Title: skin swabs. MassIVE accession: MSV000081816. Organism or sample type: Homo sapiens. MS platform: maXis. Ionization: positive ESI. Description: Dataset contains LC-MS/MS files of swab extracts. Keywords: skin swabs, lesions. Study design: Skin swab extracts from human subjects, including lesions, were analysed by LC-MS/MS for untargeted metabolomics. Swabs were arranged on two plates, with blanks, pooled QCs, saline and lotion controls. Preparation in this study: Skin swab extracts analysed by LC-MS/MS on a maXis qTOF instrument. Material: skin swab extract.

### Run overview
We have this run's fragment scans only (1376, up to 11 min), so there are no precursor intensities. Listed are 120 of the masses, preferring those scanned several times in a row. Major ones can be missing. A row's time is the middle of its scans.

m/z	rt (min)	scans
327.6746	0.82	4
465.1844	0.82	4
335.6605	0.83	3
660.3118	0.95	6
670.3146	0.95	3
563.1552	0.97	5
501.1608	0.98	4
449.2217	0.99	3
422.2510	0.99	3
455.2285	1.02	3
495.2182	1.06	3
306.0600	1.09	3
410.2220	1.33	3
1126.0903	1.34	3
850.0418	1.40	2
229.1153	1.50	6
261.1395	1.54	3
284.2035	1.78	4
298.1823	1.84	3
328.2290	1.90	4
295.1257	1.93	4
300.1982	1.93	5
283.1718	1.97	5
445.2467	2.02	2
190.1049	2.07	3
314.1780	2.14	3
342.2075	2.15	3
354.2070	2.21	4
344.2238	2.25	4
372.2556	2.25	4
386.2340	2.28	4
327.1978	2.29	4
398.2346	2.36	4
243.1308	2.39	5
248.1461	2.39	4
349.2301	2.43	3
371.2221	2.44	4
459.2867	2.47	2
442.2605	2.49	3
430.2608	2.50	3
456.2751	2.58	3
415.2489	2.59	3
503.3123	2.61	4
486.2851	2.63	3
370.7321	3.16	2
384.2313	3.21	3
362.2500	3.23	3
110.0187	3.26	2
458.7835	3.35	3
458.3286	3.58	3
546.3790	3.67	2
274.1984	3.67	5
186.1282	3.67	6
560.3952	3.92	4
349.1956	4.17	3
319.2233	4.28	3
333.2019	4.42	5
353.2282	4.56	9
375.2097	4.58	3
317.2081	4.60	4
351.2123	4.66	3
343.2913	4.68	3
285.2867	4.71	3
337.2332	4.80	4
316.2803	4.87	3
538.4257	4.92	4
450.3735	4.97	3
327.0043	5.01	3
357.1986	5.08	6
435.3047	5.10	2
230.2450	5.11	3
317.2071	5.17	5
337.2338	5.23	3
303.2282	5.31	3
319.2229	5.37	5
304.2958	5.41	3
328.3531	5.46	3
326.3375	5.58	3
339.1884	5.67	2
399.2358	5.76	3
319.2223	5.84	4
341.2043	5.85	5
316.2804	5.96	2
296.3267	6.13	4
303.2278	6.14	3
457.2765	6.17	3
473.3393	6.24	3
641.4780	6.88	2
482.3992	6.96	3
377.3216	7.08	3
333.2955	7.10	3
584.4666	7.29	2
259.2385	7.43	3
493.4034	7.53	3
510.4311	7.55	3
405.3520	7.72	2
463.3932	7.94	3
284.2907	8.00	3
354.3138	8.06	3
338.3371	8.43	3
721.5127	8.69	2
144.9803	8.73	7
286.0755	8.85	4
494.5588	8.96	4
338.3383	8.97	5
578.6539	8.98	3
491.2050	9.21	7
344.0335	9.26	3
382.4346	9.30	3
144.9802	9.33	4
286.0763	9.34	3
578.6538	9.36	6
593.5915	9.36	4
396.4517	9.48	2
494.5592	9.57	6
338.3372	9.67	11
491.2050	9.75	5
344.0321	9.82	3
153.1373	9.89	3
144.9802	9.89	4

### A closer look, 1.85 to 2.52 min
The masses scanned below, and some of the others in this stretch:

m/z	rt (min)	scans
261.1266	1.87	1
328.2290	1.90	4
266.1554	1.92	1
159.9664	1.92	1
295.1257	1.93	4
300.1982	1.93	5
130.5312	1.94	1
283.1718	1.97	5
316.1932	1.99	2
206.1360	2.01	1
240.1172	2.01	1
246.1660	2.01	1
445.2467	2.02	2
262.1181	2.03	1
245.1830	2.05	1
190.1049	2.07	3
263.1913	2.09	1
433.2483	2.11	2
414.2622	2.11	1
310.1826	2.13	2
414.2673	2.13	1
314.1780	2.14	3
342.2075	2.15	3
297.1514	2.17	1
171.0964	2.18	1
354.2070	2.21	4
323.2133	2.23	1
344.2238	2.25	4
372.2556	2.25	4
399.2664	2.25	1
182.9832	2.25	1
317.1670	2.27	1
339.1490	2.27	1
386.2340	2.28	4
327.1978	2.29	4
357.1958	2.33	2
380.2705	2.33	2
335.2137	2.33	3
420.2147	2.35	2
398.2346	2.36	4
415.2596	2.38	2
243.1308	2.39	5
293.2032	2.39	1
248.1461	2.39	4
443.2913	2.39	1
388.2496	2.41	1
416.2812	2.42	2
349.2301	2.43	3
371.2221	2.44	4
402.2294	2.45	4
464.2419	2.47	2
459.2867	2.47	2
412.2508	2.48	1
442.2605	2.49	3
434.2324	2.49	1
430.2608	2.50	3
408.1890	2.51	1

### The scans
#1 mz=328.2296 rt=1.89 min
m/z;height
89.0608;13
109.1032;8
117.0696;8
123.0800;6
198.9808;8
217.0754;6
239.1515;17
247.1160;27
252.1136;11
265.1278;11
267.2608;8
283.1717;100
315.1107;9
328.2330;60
Precursor loses C2H7N to 283.1717. Fragments with one fitting formula: 89.0608 C4H9O2+. Ranked ion formulas (unconfirmed): C21H30NO2+ 0.10. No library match.

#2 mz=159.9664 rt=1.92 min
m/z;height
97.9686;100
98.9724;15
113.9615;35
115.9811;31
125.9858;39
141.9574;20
Likely inorganic or metal-containing ion. Estimated probability 0.80.

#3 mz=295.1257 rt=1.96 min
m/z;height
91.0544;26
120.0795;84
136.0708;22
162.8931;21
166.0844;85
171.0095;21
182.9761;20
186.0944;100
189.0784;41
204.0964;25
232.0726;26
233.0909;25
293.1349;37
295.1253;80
Tentative composition C14H19N2O5+. Estimated probability 0.57.
Fragment ions:
91.0544 C7H7+
120.0795 C8H10N+
166.0844 C9H12NO2+
233.0909 C12H13N2O3+ (loss of C2H6O2)
295.1253 C14H19N2O5+ precursor

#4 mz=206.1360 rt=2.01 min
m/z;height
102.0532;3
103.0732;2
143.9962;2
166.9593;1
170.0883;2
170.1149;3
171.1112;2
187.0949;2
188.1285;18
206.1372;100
C9H20NO4+; most likely C9H19NO4 as [M+H]+. No structure assigned. A better scan would help confirm this. Estimated probability 0.80.
Possible structures for C9H19NO4 [M+H]+ (probability):
Dexpanthenol, CC(C)(CO)C(O)C(=O)NCCCO: 0.29
CC(NCCCCCC(=O)O)C(O)O: 0.10
none of these: 0.61
Fragment ions:
102.0532 C4H8NO2+
188.1285 C9H18NO3+ (loss of H2O)
206.1372 C9H20NO4+ precursor

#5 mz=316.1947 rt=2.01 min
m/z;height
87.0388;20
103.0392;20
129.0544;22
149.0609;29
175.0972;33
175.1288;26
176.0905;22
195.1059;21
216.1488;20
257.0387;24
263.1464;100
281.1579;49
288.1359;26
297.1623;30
Precursor loses H2O + NH3 to 281.1579. Ranked ion formulas (unconfirmed): C16H30NO3S+ 0.16. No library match.

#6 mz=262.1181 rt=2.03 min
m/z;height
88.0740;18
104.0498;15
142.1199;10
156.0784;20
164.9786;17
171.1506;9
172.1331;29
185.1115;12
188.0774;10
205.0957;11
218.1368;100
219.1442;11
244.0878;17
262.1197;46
Tentative composition C13H16N3O3+. A better scan would help confirm this. Much of the strong signal is not assigned to this ion.

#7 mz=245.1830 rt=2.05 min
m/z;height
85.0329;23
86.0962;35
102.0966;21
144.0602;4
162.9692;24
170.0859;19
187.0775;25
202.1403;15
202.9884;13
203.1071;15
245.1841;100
The ion is C12H25N2O3+. A better scan would help confirm this.

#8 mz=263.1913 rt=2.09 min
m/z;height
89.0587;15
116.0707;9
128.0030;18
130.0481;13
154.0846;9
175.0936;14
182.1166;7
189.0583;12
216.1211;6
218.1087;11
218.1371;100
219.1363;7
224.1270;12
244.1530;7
Formula: undetermined. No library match.

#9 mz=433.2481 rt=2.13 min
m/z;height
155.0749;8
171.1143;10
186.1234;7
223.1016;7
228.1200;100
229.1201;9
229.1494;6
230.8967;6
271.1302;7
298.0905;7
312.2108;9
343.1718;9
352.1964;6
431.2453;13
Tentative composition C18H38N2NaO8+. This ion alone may not settle the call. Estimated probability 0.54.
Fragment ions:
229.1494 C9H22N2NaO3+
312.2108 C15H31NNaO4+
343.1718 C15H28NaO7+ (loss of C3H10N2O)
352.1964 C15H30NO8+ (loss of C3H8NNa)

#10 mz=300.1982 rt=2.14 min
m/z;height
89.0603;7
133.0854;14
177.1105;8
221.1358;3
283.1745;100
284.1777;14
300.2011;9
C12H26O7, seen as [M+NH4]+; assigned to Hexaethylene glycol, OCCOCCOCCOCCOCCOCCO. Estimated probability 0.96.
Possible structures for C12H26O7 [M+NH4]+ (probability):
Hexaethylene glycol, OCCOCCOCCOCCOCCOCCO: 0.96
none of these: 0.04
Fragment ions:
89.0603 C4H9O2+ from *CCOCCO
133.0854 C6H13O3+ from *CCOCCOCCO
283.1745 C12H27O7+ (loss of NH3)
300.2011 C12H30NO7+ precursor

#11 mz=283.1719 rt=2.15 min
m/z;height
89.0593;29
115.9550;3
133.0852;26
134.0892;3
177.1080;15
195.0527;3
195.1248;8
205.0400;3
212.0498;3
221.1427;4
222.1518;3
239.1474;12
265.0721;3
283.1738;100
Comes out with scan 10, and together they fit one molecule, C12H26O7, as [M+NH4]+ there and [M+H]+ here. Tentatively Hexaethylene glycol, OCCOCCOCCOCCOCCOCCO or a related isomer (C12H26O7, [M+H]+). A better scan would help confirm this. Estimated probability 0.52.
Possible structures for C12H26O7 [M+H]+ (probability):
Hexaethylene glycol, OCCOCCOCCOCCOCCOCCO: 0.27
none of these: 0.73
Fragment ions:
89.0593 C4H9O2+
133.0852 C6H13O3+
239.1474 C10H23O6+ (loss of C2H4O)
283.1738 C12H27O7+ precursor

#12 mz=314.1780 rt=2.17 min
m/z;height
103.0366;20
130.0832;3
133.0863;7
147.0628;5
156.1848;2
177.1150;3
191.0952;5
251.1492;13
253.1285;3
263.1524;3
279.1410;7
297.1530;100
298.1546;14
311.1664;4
The ion is C19H24NO3+. A better scan would help confirm this.

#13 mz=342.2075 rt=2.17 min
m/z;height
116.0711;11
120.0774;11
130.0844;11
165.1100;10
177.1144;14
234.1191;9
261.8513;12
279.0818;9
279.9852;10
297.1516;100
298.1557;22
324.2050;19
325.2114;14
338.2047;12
Precursor loses C2H7N to 297.1516. Fragments with one fitting formula: 116.0711 C5H10NO2+. Ranked ion formulas (unconfirmed): C21H28NO3+ 0.26. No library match.

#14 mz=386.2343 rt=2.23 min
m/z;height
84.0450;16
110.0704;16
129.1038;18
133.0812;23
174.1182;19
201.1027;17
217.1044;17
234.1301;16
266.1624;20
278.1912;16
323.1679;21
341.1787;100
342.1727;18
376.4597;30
Precursor loses C2H7N to 341.1787. Fragments with one fitting formula: 129.1038 C6H13N2O+, 84.0450 C4H6NO+. Possible markers: 84.0450 (glutamate or glutamine fragment). Formula: undetermined. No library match.

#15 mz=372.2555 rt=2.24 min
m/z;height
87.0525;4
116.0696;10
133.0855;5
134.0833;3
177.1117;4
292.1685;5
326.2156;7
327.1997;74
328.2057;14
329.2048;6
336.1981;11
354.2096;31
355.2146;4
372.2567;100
Precursor loses C2H7N to 327.1997. Fragments with one fitting formula: 116.0696 C5H10NO2+. Formula: undetermined. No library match.

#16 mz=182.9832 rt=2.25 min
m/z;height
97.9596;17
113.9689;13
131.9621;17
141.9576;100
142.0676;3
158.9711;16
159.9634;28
Likely inorganic or metal-containing ion. A better scan would help confirm this. Estimated probability 0.63.

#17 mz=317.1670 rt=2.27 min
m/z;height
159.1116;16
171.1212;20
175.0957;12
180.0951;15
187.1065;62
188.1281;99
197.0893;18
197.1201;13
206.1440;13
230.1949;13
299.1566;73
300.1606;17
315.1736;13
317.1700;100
Tentative composition C14H25N2O6+. A better scan would help confirm this. Estimated probability 0.70.
Fragment ions:
159.1116 C7H15N2O2+
175.0957 C8H15O4+
187.1065 C8H15N2O3+
188.1281 C9H18NO3+
299.1566 C14H23N2O5+ (loss of H2O)
317.1700 C14H25N2O6+ precursor

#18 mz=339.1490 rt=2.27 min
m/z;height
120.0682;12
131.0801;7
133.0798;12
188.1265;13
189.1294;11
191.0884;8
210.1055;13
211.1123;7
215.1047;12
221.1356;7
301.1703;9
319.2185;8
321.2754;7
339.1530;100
Tentative composition C14H24N2NaO6+. This ion alone may not settle the call.

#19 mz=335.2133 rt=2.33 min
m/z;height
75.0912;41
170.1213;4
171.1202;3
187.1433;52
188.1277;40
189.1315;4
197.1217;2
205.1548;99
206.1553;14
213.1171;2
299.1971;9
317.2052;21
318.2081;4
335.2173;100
C15H31N2O6+; most likely C15H30N2O6 as [M+H]+. No structure assigned. Estimated probability 0.77.
Possible structures for C15H30N2O6 [M+H]+ (probability):
CC(C)(CO)C(O)C(=O)NCCCNC(=O)C(O)C(C)(C)CO: 0.34
CC(C)(CO)CC(=O)NCC(O)CNC(=O)C(O)C(C)(C)CO: 0.10
none of these: 0.56
Fragment ions:
75.0912 C3H11N2+
187.1433 C9H19N2O2+
188.1277 C9H18NO3+
205.1548 C9H21N2O3+
299.1971 C15H27N2O4+ (loss of 2 H2O)
317.2052 C15H29N2O5+ (loss of H2O)
335.2173 C15H31N2O6+ precursor

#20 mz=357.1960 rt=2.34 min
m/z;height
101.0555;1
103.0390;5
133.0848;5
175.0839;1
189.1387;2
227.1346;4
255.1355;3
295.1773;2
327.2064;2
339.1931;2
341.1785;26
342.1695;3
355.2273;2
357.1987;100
Tentative composition C15H30N2NaO6+. This ion alone may not settle the call. Estimated probability 0.74.
Fragment ions:
103.0390 C4H7O3+
133.0848 C6H13O3+
189.1387 C12H17N2+
227.1346 C9H20N2NaO3+
255.1355 C12H19N2O4+
357.1987 C15H30N2NaO6+ precursor

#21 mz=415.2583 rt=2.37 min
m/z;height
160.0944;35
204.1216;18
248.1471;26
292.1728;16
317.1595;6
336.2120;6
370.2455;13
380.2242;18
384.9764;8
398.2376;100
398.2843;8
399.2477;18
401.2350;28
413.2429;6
Precursor loses H2O + NH3 to 380.2242. Formula: undetermined. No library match.

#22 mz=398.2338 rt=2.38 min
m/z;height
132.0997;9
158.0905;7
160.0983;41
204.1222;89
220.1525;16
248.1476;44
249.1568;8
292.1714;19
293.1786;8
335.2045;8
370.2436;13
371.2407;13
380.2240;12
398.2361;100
C17H36NO9+; most likely C17H35NO9 as [M+H]+. No structure assigned. A better scan would help confirm this. Estimated probability 0.82.
Possible structures for C17H35NO9 [M+H]+ (probability):
O=CN(CCOCCOCCOCCO)CCOCCOCCOCCO (in silico): 0.10
none of these: 0.90
Fragment ions:
160.0983 C7H14NO3+
204.1222 C9H18NO4+
220.1525 C10H22NO4+
248.1476 C11H22NO5+
335.2045 C16H31O7+ (loss of CH5NO2)
370.2436 C16H36NO8+ (loss of CO)
380.2240 C17H34NO8+ (loss of H2O)
398.2361 C17H36NO9+ precursor

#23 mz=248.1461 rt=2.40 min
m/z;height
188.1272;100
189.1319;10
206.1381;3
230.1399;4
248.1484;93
C11H22NO5+; most likely C11H21NO5 as [M+H]+. No structure assigned. Estimated probability 0.83.
Fragment ions:
188.1272 C9H18NO3+ (loss of C2H4O2)
248.1484 C11H22NO5+ precursor

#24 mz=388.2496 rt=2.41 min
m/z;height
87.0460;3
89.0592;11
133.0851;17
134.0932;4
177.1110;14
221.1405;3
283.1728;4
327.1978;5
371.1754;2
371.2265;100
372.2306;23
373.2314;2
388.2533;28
Tentative composition C16H38NO9+. This ion alone may not settle the call. Estimated probability 0.80.
Fragment ions:
89.0592 C4H9O2+
133.0851 C6H13O3+
177.1110 C8H17O4+
283.1728 C12H27O7+
327.1978 C14H31O8+ (loss of C2H7NO)
371.2265 C16H35O9+ (loss of NH3)
388.2533 C16H38NO9+ precursor

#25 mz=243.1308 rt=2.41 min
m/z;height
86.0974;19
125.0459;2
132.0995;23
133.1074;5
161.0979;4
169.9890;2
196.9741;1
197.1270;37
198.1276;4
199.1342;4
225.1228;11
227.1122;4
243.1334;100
C11H19N2O4+; most likely C11H18N2O4 as [M+H]+. No structure assigned. A better scan would help confirm this. Estimated probability 0.88.
Possible structures for C11H18N2O4 [M+H]+ (probability):
Pyroglutamylleucine, CC(C)CC(NC(=O)C1CCC(=O)N1)C(=O)O: 0.29
PyroglutamylIsoleucine, CCC(C)C(NC(=O)C1CCC(=O)N1)C(=O)O: 0.12
2-[(5-oxopyrrolidine-2-carbonyl)amino]hexanoic acid, CCCCC(NC(=O)C1CCC(=O)N1)C(=O)O: 0.06
none of these: 0.53
Fragment ions:
86.0974 C5H12N+
197.1270 C10H17N2O2+ (loss of CH2O2)
225.1228 C11H17N2O3+ (loss of H2O)
243.1334 C11H19N2O4+ precursor

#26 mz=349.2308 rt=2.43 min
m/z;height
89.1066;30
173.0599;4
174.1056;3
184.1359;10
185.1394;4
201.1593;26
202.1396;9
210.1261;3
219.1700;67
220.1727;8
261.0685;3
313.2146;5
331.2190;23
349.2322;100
Precursor loses H2O to 331.2190. Fragments with one fitting formula: 89.1066 C4H13N2+. Ranked ion formulas (unconfirmed): C16H33N2O6+ 0.23. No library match.

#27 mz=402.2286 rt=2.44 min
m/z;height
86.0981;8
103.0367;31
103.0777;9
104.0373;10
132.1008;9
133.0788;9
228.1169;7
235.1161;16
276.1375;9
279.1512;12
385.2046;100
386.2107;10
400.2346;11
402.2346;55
Precursor loses NH3 to 385.2046. Fragments with one fitting formula: 86.0981 C5H12N+. Formula: undetermined. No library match.

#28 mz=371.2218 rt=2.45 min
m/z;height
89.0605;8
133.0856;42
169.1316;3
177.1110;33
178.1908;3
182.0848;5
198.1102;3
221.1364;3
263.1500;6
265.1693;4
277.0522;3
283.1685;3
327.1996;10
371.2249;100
[M+H]+ of C16H34O9, probably Octaethylene glycol, OCCOCCOCCOCCOCCOCCOCCOCCO. Estimated probability 0.82.
Possible structures for C16H34O9 [M+H]+ (probability):
Octaethylene glycol, OCCOCCOCCOCCOCCOCCOCCOCCO: 0.82
none of these: 0.18
Fragment ions:
89.0605 C4H9O2+ from *CCOCCO
133.0856 C6H13O3+ from *CCOCCOCCO
177.1110 C8H17O4+ from *CCOCCOCCOCCO
221.1364 C10H21O5+ from *CCOCCOCCOCCOCCO
327.1996 C14H31O8+ (loss of C2H4O)
371.2249 C16H35O9+ precursor

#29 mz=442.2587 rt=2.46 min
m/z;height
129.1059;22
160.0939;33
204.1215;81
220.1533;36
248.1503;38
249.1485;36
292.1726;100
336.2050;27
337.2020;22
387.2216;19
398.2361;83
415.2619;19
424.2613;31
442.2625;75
Formula: undetermined. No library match.

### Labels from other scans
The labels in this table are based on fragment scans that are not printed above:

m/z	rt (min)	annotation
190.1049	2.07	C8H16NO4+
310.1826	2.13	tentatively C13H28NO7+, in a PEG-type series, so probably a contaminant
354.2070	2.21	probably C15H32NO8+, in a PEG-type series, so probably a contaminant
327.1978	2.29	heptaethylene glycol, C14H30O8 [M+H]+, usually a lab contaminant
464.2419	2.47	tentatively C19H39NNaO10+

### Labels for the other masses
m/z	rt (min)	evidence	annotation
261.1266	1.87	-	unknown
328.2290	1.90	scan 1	unknown
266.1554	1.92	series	probably an ethoxylated polymer, one of a series with steps of C2H4O
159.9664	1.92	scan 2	probably an inorganic or metal-containing ion
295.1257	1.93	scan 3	tentatively C14H19N2O5+
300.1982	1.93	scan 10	Hexaethylene glycol, C12H26O7 [M+NH4]+, usually a lab contaminant
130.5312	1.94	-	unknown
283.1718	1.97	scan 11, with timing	probably [M+H]+ of the molecule that gives 300.1982 (Hexaethylene glycol), usually a lab contaminant
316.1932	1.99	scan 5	unknown
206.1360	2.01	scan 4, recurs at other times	probably C9H19NO4 [M+H]+ (perhaps background, or a peak's tail)
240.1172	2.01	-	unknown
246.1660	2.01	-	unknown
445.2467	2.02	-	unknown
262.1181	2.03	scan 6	tentatively C13H16N3O3+ (the spectrum may be mixed)
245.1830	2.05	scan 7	probably C12H25N2O3+
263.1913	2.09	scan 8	unknown
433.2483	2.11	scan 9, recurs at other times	tentatively C18H38N2NaO8+ (perhaps background, or a peak's tail)
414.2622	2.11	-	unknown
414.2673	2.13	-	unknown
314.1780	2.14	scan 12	probably C19H24NO3+
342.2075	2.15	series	probably an ethoxylated polymer, one of a series with steps of C2H4O
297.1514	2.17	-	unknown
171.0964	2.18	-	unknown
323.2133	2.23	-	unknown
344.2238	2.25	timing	probably [M+NH4]+ of the molecule that gives 327.1978 (heptaethylene glycol), usually a lab contaminant
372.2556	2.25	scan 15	unknown
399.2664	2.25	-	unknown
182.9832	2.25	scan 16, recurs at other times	probably an inorganic or metal-containing ion (perhaps background, or a peak's tail)
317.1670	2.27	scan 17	tentatively C14H25N2O6+
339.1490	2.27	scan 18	tentatively C14H24N2NaO6+
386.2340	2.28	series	probably an ethoxylated polymer, one of a series with steps of C2H4O
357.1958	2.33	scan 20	tentatively C15H30N2NaO6+
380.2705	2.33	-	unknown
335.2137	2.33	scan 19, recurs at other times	probably C15H30N2O6 [M+H]+ (perhaps background, or a peak's tail)
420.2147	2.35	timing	probably [M+Na]+ of the molecule that gives 398.2346 (C17H35NO9), in a PEG-type series, so probably a contaminant
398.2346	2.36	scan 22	probably C17H35NO9 [M+H]+, in a PEG-type series, so probably a contaminant
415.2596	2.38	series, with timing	probably [M+NH4]+ of the molecule that gives 398.2346 (C17H35NO9), in a PEG-type series, so probably a contaminant
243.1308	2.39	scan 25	probably C11H18N2O4 [M+H]+
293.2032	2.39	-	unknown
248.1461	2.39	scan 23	probably C11H21NO5 [M+H]+
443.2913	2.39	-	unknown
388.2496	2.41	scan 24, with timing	probably [M+NH4]+ of the molecule that gives 371.2221 (likely Octaethylene glycol), usually a lab contaminant
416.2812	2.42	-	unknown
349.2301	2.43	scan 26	unknown
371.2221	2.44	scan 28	likely Octaethylene glycol, C16H34O9 [M+H]+, usually a lab contaminant
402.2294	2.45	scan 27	unknown
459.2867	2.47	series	probably an ethoxylated polymer, one of a series with steps of C2H4O
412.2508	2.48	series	probably an ethoxylated polymer, one of a series with steps of C2H4O
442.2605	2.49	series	probably an ethoxylated polymer, one of a series with steps of C2H4O
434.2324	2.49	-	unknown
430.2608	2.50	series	probably an ethoxylated polymer, one of a series with steps of C2H4O
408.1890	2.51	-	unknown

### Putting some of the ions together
- At 1.93 min, 2 masses probably come from one molecule, Hexaethylene glycol (C12H26O7), usually a lab contaminant: 300.1982 [M+NH4]+ and 283.1718 [M+H]+.
- At 2.29 min, 2 masses probably come from one molecule, heptaethylene glycol (C14H30O8), usually a lab contaminant: 327.1978 [M+H]+ and 344.2238 [M+NH4]+.
- At 2.36 min, 3 masses probably come from one molecule, C17H35NO9, in a PEG-type series, so probably a contaminant: 398.2346 [M+H]+, 420.2147 [M+Na]+ and 415.2596 [M+NH4]+.
- At 2.44 min, 2 masses probably come from one molecule, likely Octaethylene glycol (C16H34O9), usually a lab contaminant: 371.2221 [M+H]+ and 388.2496 [M+NH4]+.